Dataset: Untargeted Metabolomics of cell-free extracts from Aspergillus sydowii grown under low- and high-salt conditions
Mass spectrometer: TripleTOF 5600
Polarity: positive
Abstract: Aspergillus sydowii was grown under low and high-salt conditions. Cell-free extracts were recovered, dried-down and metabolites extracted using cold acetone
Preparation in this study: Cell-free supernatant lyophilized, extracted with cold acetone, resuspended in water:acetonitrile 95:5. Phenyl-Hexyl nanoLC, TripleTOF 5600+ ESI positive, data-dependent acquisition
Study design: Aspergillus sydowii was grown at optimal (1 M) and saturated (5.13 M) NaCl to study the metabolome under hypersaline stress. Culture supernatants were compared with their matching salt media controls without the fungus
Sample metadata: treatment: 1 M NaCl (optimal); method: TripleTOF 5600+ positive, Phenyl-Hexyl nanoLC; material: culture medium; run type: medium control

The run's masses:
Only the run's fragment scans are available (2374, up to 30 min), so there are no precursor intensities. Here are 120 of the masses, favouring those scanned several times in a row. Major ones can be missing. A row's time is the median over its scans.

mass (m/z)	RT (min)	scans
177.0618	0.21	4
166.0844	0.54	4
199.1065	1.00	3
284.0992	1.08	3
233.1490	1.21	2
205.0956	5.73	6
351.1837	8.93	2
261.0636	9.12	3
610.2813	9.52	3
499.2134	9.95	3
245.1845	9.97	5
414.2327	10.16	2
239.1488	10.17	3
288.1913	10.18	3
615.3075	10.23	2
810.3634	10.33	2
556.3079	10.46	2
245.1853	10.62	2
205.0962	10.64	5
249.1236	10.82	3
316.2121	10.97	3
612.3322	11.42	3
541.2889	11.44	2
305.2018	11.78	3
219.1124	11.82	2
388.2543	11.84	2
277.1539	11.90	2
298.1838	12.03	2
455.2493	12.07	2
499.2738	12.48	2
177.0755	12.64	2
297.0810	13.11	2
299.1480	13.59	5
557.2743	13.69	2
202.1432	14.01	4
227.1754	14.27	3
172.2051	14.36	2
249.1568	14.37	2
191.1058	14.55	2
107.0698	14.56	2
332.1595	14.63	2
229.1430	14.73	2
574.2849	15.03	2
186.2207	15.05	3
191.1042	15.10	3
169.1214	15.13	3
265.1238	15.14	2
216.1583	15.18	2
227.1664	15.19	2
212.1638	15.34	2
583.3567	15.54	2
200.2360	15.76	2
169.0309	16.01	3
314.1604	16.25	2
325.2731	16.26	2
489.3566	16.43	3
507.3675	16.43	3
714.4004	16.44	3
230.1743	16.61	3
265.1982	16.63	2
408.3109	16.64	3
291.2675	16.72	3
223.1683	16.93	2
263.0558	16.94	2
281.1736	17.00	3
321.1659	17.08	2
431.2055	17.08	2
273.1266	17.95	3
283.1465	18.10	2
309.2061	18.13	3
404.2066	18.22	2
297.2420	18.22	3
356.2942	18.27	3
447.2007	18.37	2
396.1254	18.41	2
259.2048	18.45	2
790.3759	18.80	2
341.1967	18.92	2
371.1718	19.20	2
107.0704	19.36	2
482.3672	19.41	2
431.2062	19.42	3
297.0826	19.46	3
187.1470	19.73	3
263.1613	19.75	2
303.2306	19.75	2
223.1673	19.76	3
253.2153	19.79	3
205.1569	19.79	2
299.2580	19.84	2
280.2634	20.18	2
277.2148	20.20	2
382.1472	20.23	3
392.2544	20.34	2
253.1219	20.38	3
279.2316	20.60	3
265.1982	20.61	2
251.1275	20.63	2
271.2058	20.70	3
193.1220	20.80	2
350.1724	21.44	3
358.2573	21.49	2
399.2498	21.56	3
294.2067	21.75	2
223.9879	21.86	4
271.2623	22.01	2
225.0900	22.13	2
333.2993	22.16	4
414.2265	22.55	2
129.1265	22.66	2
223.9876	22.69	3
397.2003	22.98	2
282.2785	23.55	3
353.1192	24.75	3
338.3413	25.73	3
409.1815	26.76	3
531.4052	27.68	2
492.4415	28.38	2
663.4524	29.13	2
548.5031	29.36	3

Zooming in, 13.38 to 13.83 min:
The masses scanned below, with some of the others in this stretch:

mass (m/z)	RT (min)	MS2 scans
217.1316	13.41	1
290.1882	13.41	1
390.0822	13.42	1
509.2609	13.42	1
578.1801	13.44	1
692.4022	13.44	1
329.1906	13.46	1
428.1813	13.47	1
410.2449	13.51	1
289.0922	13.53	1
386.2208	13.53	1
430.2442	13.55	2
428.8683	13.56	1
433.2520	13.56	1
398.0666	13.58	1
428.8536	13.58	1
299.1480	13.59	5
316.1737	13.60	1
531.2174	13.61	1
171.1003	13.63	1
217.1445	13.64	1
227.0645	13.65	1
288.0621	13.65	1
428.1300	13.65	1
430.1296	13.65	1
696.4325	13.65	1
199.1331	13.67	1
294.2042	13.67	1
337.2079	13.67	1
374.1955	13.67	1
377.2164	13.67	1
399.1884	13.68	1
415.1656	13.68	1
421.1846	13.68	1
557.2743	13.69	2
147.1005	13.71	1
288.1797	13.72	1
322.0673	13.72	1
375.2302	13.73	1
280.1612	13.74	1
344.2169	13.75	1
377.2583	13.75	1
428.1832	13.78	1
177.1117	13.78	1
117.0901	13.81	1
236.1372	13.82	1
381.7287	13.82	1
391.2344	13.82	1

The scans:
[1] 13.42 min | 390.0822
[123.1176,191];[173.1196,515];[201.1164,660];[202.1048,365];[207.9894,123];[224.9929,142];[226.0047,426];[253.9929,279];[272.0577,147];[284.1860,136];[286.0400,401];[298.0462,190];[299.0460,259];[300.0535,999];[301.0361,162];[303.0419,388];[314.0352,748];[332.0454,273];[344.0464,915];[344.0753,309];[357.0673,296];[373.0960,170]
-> Neutral losses: CH2O2 to 344.0753. Low-mass fragments fit 123.1176 C9H15+. Tentative formulas, best first: C16H16ClF3N3O3+ 0.20. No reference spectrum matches.

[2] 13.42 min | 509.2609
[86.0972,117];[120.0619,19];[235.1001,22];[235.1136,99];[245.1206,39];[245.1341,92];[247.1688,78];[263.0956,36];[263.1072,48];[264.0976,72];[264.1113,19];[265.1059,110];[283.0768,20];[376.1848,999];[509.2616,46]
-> Likely formula C24H36N4O8 ([M+H]+, ion C24H37N4O8+). Confidence 0.89. Likely class: Polypeptides.
Peaks:
- 509.2616 = C24H37N4O8+ (precursor)
- 376.1848 = C19H26N3O5+
- 264.0976 = C12H14N3O4+
- 263.1072 = C18H15O2+
- 247.1688 = C16H23O2+
- 245.1341 = C19H17+
- 235.1136 = C17H15O+
- 86.0972 = C5H12N+

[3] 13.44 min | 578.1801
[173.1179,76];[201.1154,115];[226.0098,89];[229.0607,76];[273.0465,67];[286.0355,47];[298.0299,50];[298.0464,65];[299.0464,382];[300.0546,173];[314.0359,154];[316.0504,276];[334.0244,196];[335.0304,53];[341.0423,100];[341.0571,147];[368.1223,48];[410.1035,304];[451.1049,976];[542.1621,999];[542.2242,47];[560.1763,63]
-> Neutral losses: 2 H2O to 542.1621. Tentative formulas, best first: C34H28NO8+ 0.12. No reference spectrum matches.

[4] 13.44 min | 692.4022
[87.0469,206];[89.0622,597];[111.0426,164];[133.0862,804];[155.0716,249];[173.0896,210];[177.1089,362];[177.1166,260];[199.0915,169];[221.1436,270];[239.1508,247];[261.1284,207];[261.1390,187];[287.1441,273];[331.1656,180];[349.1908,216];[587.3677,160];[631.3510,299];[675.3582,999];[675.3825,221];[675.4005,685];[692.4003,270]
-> Ion formula probably C30H62NO16+. This scan alone may not settle the call. Confidence 0.84.
Peaks:
- 692.4003 = C30H62NO16+ (precursor)
- 675.3825 = C30H59O16+ (loss of NH3)
- 631.3510 = C28H55O15+ (loss of C2H7NO)
- 587.3677 = C27H55O13+
- 331.1656 = C23H23O2+
- 287.1441 = C21H19O+
- 261.1284 = C19H17O+
- 239.1508 = C10H23O6+
- 155.0716 = C8H11O3+
- 133.0862 = C6H13O3+
- 111.0426 = C6H7O2+

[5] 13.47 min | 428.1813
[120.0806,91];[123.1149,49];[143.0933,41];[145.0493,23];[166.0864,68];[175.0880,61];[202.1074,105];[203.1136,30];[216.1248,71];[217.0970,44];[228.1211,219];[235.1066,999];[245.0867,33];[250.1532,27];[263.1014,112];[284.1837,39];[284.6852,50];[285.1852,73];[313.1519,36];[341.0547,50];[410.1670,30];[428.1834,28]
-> Tentative formulas, best first: C22H26N3O6+ 0.59. The first would be C22H25N3O6 as [M+H]+. Assuming C22H26N3O6+: fragment formulas: 285.1852 C19H25O2+, 263.1014 C13H15N2O4+, 235.1066 C12H15N2O3+, 217.0970 C12H13N2O2+, 216.1248 C10H18NO4+, 202.1074 C9H16NO4+, 175.0880 C10H11N2O+, 166.0864 C9H12NO2+, 120.0806 C8H10N+. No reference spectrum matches.

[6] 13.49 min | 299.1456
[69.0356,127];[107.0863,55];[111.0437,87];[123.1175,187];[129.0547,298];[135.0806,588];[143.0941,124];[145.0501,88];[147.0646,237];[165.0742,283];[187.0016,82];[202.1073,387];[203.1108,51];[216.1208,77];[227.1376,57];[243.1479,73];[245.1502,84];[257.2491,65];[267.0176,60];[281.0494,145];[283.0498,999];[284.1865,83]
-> Ion formula probably C15H23O6+. This scan alone may not settle the call.

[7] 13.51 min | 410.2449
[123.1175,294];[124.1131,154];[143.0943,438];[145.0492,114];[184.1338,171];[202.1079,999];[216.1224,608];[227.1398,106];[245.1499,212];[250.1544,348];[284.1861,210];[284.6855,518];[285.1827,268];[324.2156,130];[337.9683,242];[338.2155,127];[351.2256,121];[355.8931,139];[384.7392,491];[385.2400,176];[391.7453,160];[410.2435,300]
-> Low-mass fragments fit 124.1131 C8H14N+, 123.1175 C9H15+. Formula: undetermined. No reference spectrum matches.

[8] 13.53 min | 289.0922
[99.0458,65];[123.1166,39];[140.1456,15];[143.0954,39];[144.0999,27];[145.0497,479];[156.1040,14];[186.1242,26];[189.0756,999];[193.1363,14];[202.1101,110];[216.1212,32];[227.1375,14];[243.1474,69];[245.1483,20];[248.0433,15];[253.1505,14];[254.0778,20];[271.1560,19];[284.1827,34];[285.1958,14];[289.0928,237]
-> Ion formula probably C12H17O8+. This ion alone may not settle the call. Confidence 0.82.
Peaks:
- 289.0928 = C12H17O8+ (precursor)
- 189.0756 = C8H13O5+
- 145.0497 = C6H9O4+
- 99.0458 = C5H7O2+

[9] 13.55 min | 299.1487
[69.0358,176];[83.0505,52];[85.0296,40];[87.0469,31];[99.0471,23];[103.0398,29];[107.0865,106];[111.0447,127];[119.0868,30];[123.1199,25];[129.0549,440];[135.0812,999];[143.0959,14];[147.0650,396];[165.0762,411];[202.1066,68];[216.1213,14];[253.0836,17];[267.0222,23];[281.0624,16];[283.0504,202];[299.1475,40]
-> Likely formula C15H22O6 ([M+H]+, ion C15H23O6+). Confidence 0.93.
Peaks:
- 299.1475 = C15H23O6+ (precursor)
- 165.0762 = C6H13O5+
- 147.0650 = C6H11O4+
- 135.0812 = C9H11O+
- 129.0549 = C6H9O3+
- 111.0447 = C6H7O2+
- 107.0865 = C8H11+
- 85.0296 = C4H5O2+
- 83.0505 = C5H7O+
Chance of each structure for C15H22O6 [M+H]+:
- Cc1ccc(C2OC(CO)C(O)C(C(O)CO)O2)cc1C 7%
- CCC1(c2ccccc2)OC(C(O)CO)C(C(O)CO)O1 3%
- none of these 90%

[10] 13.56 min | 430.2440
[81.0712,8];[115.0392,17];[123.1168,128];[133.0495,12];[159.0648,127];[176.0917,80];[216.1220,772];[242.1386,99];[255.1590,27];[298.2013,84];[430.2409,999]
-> [M+H]+ of C21H35NO8, probably COC(=O)CCC(=O)OCCN1C(C)(C)CC(OC(=O)CCC(=O)OC)CC1(C)C. Confidence 0.76.
Peaks:
- 430.2409 = C21H36NO8+ (precursor)
- 298.2013 = C16H28NO4+
- 242.1386 = C12H20NO4+
- 216.1220 = C10H18NO4+
- 176.0917 = C7H14NO4+
- 159.0648 = C7H11O4+ (*CCOC(=O)CCC(=O)OC)
- 123.1168 = C9H15+
Chance of each structure for C21H35NO8 [M+H]+:
- COC(=O)CCC(=O)OCCN1C(C)(C)CC(OC(=O)CCC(=O)OC)CC1(C)C 76%
- none of these 24%

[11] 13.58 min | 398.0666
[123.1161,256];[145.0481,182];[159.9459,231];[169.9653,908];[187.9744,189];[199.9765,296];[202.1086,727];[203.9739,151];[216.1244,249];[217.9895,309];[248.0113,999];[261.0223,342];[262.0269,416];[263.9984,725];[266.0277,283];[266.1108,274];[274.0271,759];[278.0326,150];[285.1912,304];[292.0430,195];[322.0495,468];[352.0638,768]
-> Neutral losses: CH2O2 to 352.0638, C5H8O4 to 266.0277. Tentative formulas, best first: C12H20N3O8S2+ 0.27; C15H16N3O8S+ 0.18; C17H18Cl2N3O4+ 0.14. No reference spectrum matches.

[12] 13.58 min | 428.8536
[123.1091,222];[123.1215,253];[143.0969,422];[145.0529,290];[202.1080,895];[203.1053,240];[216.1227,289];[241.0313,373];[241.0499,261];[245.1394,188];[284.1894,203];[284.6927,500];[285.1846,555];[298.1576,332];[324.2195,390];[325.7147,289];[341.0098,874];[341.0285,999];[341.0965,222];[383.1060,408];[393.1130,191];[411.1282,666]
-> Formula: undetermined. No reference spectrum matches.

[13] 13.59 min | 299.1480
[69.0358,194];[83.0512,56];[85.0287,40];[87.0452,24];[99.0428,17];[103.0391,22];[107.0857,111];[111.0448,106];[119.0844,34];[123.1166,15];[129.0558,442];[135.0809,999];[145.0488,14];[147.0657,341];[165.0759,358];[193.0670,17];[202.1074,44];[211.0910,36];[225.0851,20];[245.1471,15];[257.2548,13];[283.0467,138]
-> Likely formula C15H22O6 ([M+H]+, ion C15H23O6+). Confidence 0.93.
Peaks:
- 165.0759 = C6H13O5+
- 147.0657 = C6H11O4+
- 135.0809 = C9H11O+
- 129.0558 = C6H9O3+
- 111.0448 = C6H7O2+
- 107.0857 = C8H11+
Chance of each structure for C15H22O6 [M+H]+:
- Cc1ccc(C2OC(CO)C(O)C(C(O)CO)O2)cc1C 7%
- CCC1(c2ccccc2)OC(C(O)CO)C(C(O)CO)O1 3%
- none of these 90%

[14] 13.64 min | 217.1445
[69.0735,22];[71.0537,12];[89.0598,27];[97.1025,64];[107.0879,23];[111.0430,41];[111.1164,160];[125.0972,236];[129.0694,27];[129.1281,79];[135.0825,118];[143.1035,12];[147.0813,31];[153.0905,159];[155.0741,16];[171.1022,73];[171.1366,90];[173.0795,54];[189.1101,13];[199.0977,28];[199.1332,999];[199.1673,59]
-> [M+H]+ of C11H20O4; best candidate, uncertain: azelaic acid monoethyl ester, CCOC(=O)CCCCCCCC(=O)O. Confidence 0.65.
Peaks:
- 199.1332 = C11H19O3+ (loss of H2O)
- 173.0795 = C8H13O4+ (loss of C3H8)
- 171.1366 = C10H19O2+ (loss of CH2O2)
- 171.1022 = C9H15O3+ (loss of C2H6O)
- 153.0905 = C9H13O2+
- 129.1281 = C8H17O+ (loss of C3H4O3)
- 125.0972 = C8H13O+ (loss of C3H8O3)
- 111.1164 = C8H15+
- 111.0430 = C6H7O2+
- 97.1025 = C7H13+
Chance of each structure for C11H20O4 [M+H]+:
- azelaic acid monoethyl ester, CCOC(=O)CCCCCCCC(=O)O 65%
- none of these 35%

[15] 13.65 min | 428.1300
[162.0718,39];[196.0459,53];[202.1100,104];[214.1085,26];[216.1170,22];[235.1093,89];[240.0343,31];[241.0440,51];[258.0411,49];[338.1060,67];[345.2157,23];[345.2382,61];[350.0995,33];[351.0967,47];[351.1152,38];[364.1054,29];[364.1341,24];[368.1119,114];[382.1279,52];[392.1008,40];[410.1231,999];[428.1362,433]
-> Neutral losses: H2O to 410.1231, C2H4O2 to 368.1119. Formula: undetermined. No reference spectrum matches.

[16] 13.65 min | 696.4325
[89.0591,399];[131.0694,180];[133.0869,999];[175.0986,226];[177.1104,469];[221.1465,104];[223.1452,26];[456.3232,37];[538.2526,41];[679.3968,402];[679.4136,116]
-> The ion is C30H66NO16+. Confidence 0.99. Likely class: Organooxygen compounds.
Peaks:
- 679.4136 = C30H63O16+ (loss of NH3)
- 177.1104 = C8H17O4+
- 133.0869 = C6H13O3+
- 131.0694 = C6H11O3+
- 89.0591 = C4H9O2+

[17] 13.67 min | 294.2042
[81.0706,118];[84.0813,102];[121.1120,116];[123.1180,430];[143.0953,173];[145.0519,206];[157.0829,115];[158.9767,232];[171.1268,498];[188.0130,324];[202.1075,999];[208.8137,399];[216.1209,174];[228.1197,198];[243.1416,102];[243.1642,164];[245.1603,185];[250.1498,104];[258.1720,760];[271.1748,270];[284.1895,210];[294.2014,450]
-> Low-mass fragments fit 123.1180 C9H15+, 84.0813 C5H10N+, 81.0706 C6H9+. Formula: undetermined. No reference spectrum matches.

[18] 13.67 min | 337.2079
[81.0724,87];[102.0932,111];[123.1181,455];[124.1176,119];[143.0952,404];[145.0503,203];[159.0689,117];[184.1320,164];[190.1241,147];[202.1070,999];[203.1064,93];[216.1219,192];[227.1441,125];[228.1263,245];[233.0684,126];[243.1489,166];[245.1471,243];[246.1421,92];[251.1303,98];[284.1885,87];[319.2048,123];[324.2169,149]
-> Low-mass fragments fit 123.1181 C9H15+, 102.0932 C5H12NO+. Formula: undetermined. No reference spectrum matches.

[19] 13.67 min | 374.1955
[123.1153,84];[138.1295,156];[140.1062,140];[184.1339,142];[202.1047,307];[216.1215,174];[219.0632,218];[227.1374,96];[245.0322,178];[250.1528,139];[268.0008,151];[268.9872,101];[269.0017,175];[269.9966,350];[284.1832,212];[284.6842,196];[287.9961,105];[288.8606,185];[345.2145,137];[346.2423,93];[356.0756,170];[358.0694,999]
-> Low-mass fragments fit 138.1295 C9H16N+. Formula: undetermined. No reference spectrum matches.

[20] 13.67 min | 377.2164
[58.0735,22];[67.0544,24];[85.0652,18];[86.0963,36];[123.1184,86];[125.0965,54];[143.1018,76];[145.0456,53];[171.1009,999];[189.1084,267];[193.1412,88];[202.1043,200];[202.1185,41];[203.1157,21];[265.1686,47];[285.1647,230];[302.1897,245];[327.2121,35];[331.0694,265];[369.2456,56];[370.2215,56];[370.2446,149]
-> The ion is C18H33O8+.

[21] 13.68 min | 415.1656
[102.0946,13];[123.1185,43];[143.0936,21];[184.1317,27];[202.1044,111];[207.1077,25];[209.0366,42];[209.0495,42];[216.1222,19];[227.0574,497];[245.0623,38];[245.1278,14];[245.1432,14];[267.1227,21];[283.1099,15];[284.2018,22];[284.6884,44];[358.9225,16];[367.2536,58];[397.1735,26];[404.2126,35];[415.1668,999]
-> Low-mass fragments fit 123.1185 C9H15+. Tentative formulas, best first: C22H27N2O4S+ 0.09. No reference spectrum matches.

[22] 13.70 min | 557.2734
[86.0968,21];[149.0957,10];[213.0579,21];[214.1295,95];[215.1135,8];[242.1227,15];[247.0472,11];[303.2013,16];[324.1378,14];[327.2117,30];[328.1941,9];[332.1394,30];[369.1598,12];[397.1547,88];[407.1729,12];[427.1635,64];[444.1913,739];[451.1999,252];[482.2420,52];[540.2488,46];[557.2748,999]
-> Ion formula probably C24H41N6O7S+. Confidence 0.71.
Peaks:
- 557.2748 = C24H41N6O7S+ (precursor)
- 540.2488 = C24H38N5O7S+ (loss of NH3)
- 482.2420 = C22H36N5O5S+ (loss of C2H5NO2)
- 427.1635 = C18H27N4O6S+
- 214.1295 = C8H16N5O2+

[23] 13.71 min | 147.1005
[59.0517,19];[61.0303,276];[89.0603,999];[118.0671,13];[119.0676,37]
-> Likely formula C7H14O3 ([M+H]+, ion C7H15O3+). Confidence 0.85.
Peaks:
- 89.0603 = C4H9O2+ (loss of C3H6O)
- 61.0303 = C2H5O2+ (loss of C5H10O)
Chance of each structure for C7H14O3 [M+H]+:
- 2-ethoxy-2,4-dimethyl-1,3-dioxolane, CCOC1(C)OCC(C)O1 7%
- 2-(ethoxymethyl)-4-methyl-1,3-dioxolane, CCOCC1OCC(C)O1 7%
- 4-ethoxy-2,2-dimethyl-1,3-dioxolane, CCOC1COC(C)(C)O1 5%
- none of these 81%

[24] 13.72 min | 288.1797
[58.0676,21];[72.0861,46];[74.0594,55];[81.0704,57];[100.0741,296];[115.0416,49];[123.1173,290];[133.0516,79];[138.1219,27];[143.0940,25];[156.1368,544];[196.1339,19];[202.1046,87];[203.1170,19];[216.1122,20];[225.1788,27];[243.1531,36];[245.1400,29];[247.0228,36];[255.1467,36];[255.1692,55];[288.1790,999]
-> Likely formula C14H25NO5 ([M+H]+, ion C14H26NO5+). Confidence 0.90.
Peaks:
- 288.1790 = C14H26NO5+ (precursor)
- 245.1400 = C12H21O5+ (loss of C2H5N)
- 156.1368 = C9H18NO+
- 123.1173 = C9H15+
- 100.0741 = C5H10NO+
- 81.0704 = C6H9+
- 74.0594 = C3H8NO+
Chance of each structure for C14H25NO5 [M+H]+:
- COC(=O)CCC(=O)OC1CC(C)(C)N(O)C(C)(C)C1 8%
- CC1(C)CC(OC(=O)CCCC(=O)O)CC(C)(C)N1O (in silico) 6%
- CC(CC(=O)O)C(=O)OC1CC(C)(C)N(O)C(C)(C)C1 5%
- none of these 81%

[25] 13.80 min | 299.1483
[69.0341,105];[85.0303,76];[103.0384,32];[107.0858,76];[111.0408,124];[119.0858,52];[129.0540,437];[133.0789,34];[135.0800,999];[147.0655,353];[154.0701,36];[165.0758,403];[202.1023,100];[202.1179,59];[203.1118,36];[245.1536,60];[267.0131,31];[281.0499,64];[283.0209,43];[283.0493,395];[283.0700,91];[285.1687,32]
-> Likely formula C15H22O6 ([M+H]+, ion C15H23O6+). Confidence 0.91.
Peaks:
- 165.0758 = C6H13O5+
- 147.0655 = C6H11O4+
- 135.0800 = C9H11O+
- 129.0540 = C6H9O3+
- 119.0858 = C9H11+
- 107.0858 = C8H11+
- 85.0303 = C4H5O2+
- 69.0341 = C4H5O+
Chance of each structure for C15H22O6 [M+H]+:
- Cc1ccc(C2OC(CO)C(O)C(C(O)CO)O2)cc1C 7%
- CCC1(c2ccccc2)OC(C(O)CO)C(C(O)CO)O1 3%
- none of these 90%

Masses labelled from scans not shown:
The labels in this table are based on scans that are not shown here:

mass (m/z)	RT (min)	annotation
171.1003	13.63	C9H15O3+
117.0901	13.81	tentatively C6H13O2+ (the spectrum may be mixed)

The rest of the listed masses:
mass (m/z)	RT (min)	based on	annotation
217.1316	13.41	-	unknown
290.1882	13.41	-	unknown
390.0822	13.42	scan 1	unknown
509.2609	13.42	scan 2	probably C24H36N4O8 [M+H]+
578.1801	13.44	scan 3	unknown
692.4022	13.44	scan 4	tentatively C30H62NO16+, in a PEG-type series, so probably a contaminant
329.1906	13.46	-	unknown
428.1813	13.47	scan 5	unknown
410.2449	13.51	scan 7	unknown
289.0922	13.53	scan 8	tentatively C12H17O8+
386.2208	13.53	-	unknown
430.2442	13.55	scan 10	likely COC(=O)CCC(=O)OCCN1C(C)(C)CC(OC(=O)CCC(=O)OC)CC1(C)C, C21H35NO8 [M+H]+, usually a lab contaminant
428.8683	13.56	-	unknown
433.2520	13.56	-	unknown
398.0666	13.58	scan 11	unknown
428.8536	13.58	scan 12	unknown
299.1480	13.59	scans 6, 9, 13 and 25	probably C15H22O6 [M+H]+
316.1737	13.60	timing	probably [M+NH4]+ of the molecule that gives 299.1480 (C15H22O6)
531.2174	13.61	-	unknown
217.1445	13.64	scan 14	tentatively azelaic acid monoethyl ester, C11H20O4 [M+H]+
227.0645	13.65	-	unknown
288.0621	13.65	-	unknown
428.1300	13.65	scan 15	unknown
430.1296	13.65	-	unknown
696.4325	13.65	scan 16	C30H66NO16+
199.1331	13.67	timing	probably [M+H-H2O]+ of the molecule that gives 217.1445 (tentatively azelaic acid monoethyl ester)
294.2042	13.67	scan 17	unknown
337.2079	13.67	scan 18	unknown
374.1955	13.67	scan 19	unknown
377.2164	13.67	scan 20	probably C18H33O8+
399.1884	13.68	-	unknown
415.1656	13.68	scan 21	unknown
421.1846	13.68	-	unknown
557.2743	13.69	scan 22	tentatively C24H41N6O7S+
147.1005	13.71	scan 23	probably C7H14O3 [M+H]+
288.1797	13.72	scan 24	probably C14H25NO5 [M+H]+
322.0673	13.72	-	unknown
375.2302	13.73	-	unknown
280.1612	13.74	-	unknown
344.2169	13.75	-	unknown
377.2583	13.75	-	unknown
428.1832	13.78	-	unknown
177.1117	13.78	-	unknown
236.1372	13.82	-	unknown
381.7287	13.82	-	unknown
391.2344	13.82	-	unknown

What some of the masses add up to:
- At 13.59 min, 2 masses probably come from one molecule, C15H22O6: 299.1480 [M+H]+ and 316.1737 [M+NH4]+.
- At 13.64 min, 2 masses probably come from one molecule, tentatively azelaic acid monoethyl ester (C11H20O4): 217.1445 [M+H]+ and 199.1331 [M+H-H2O]+.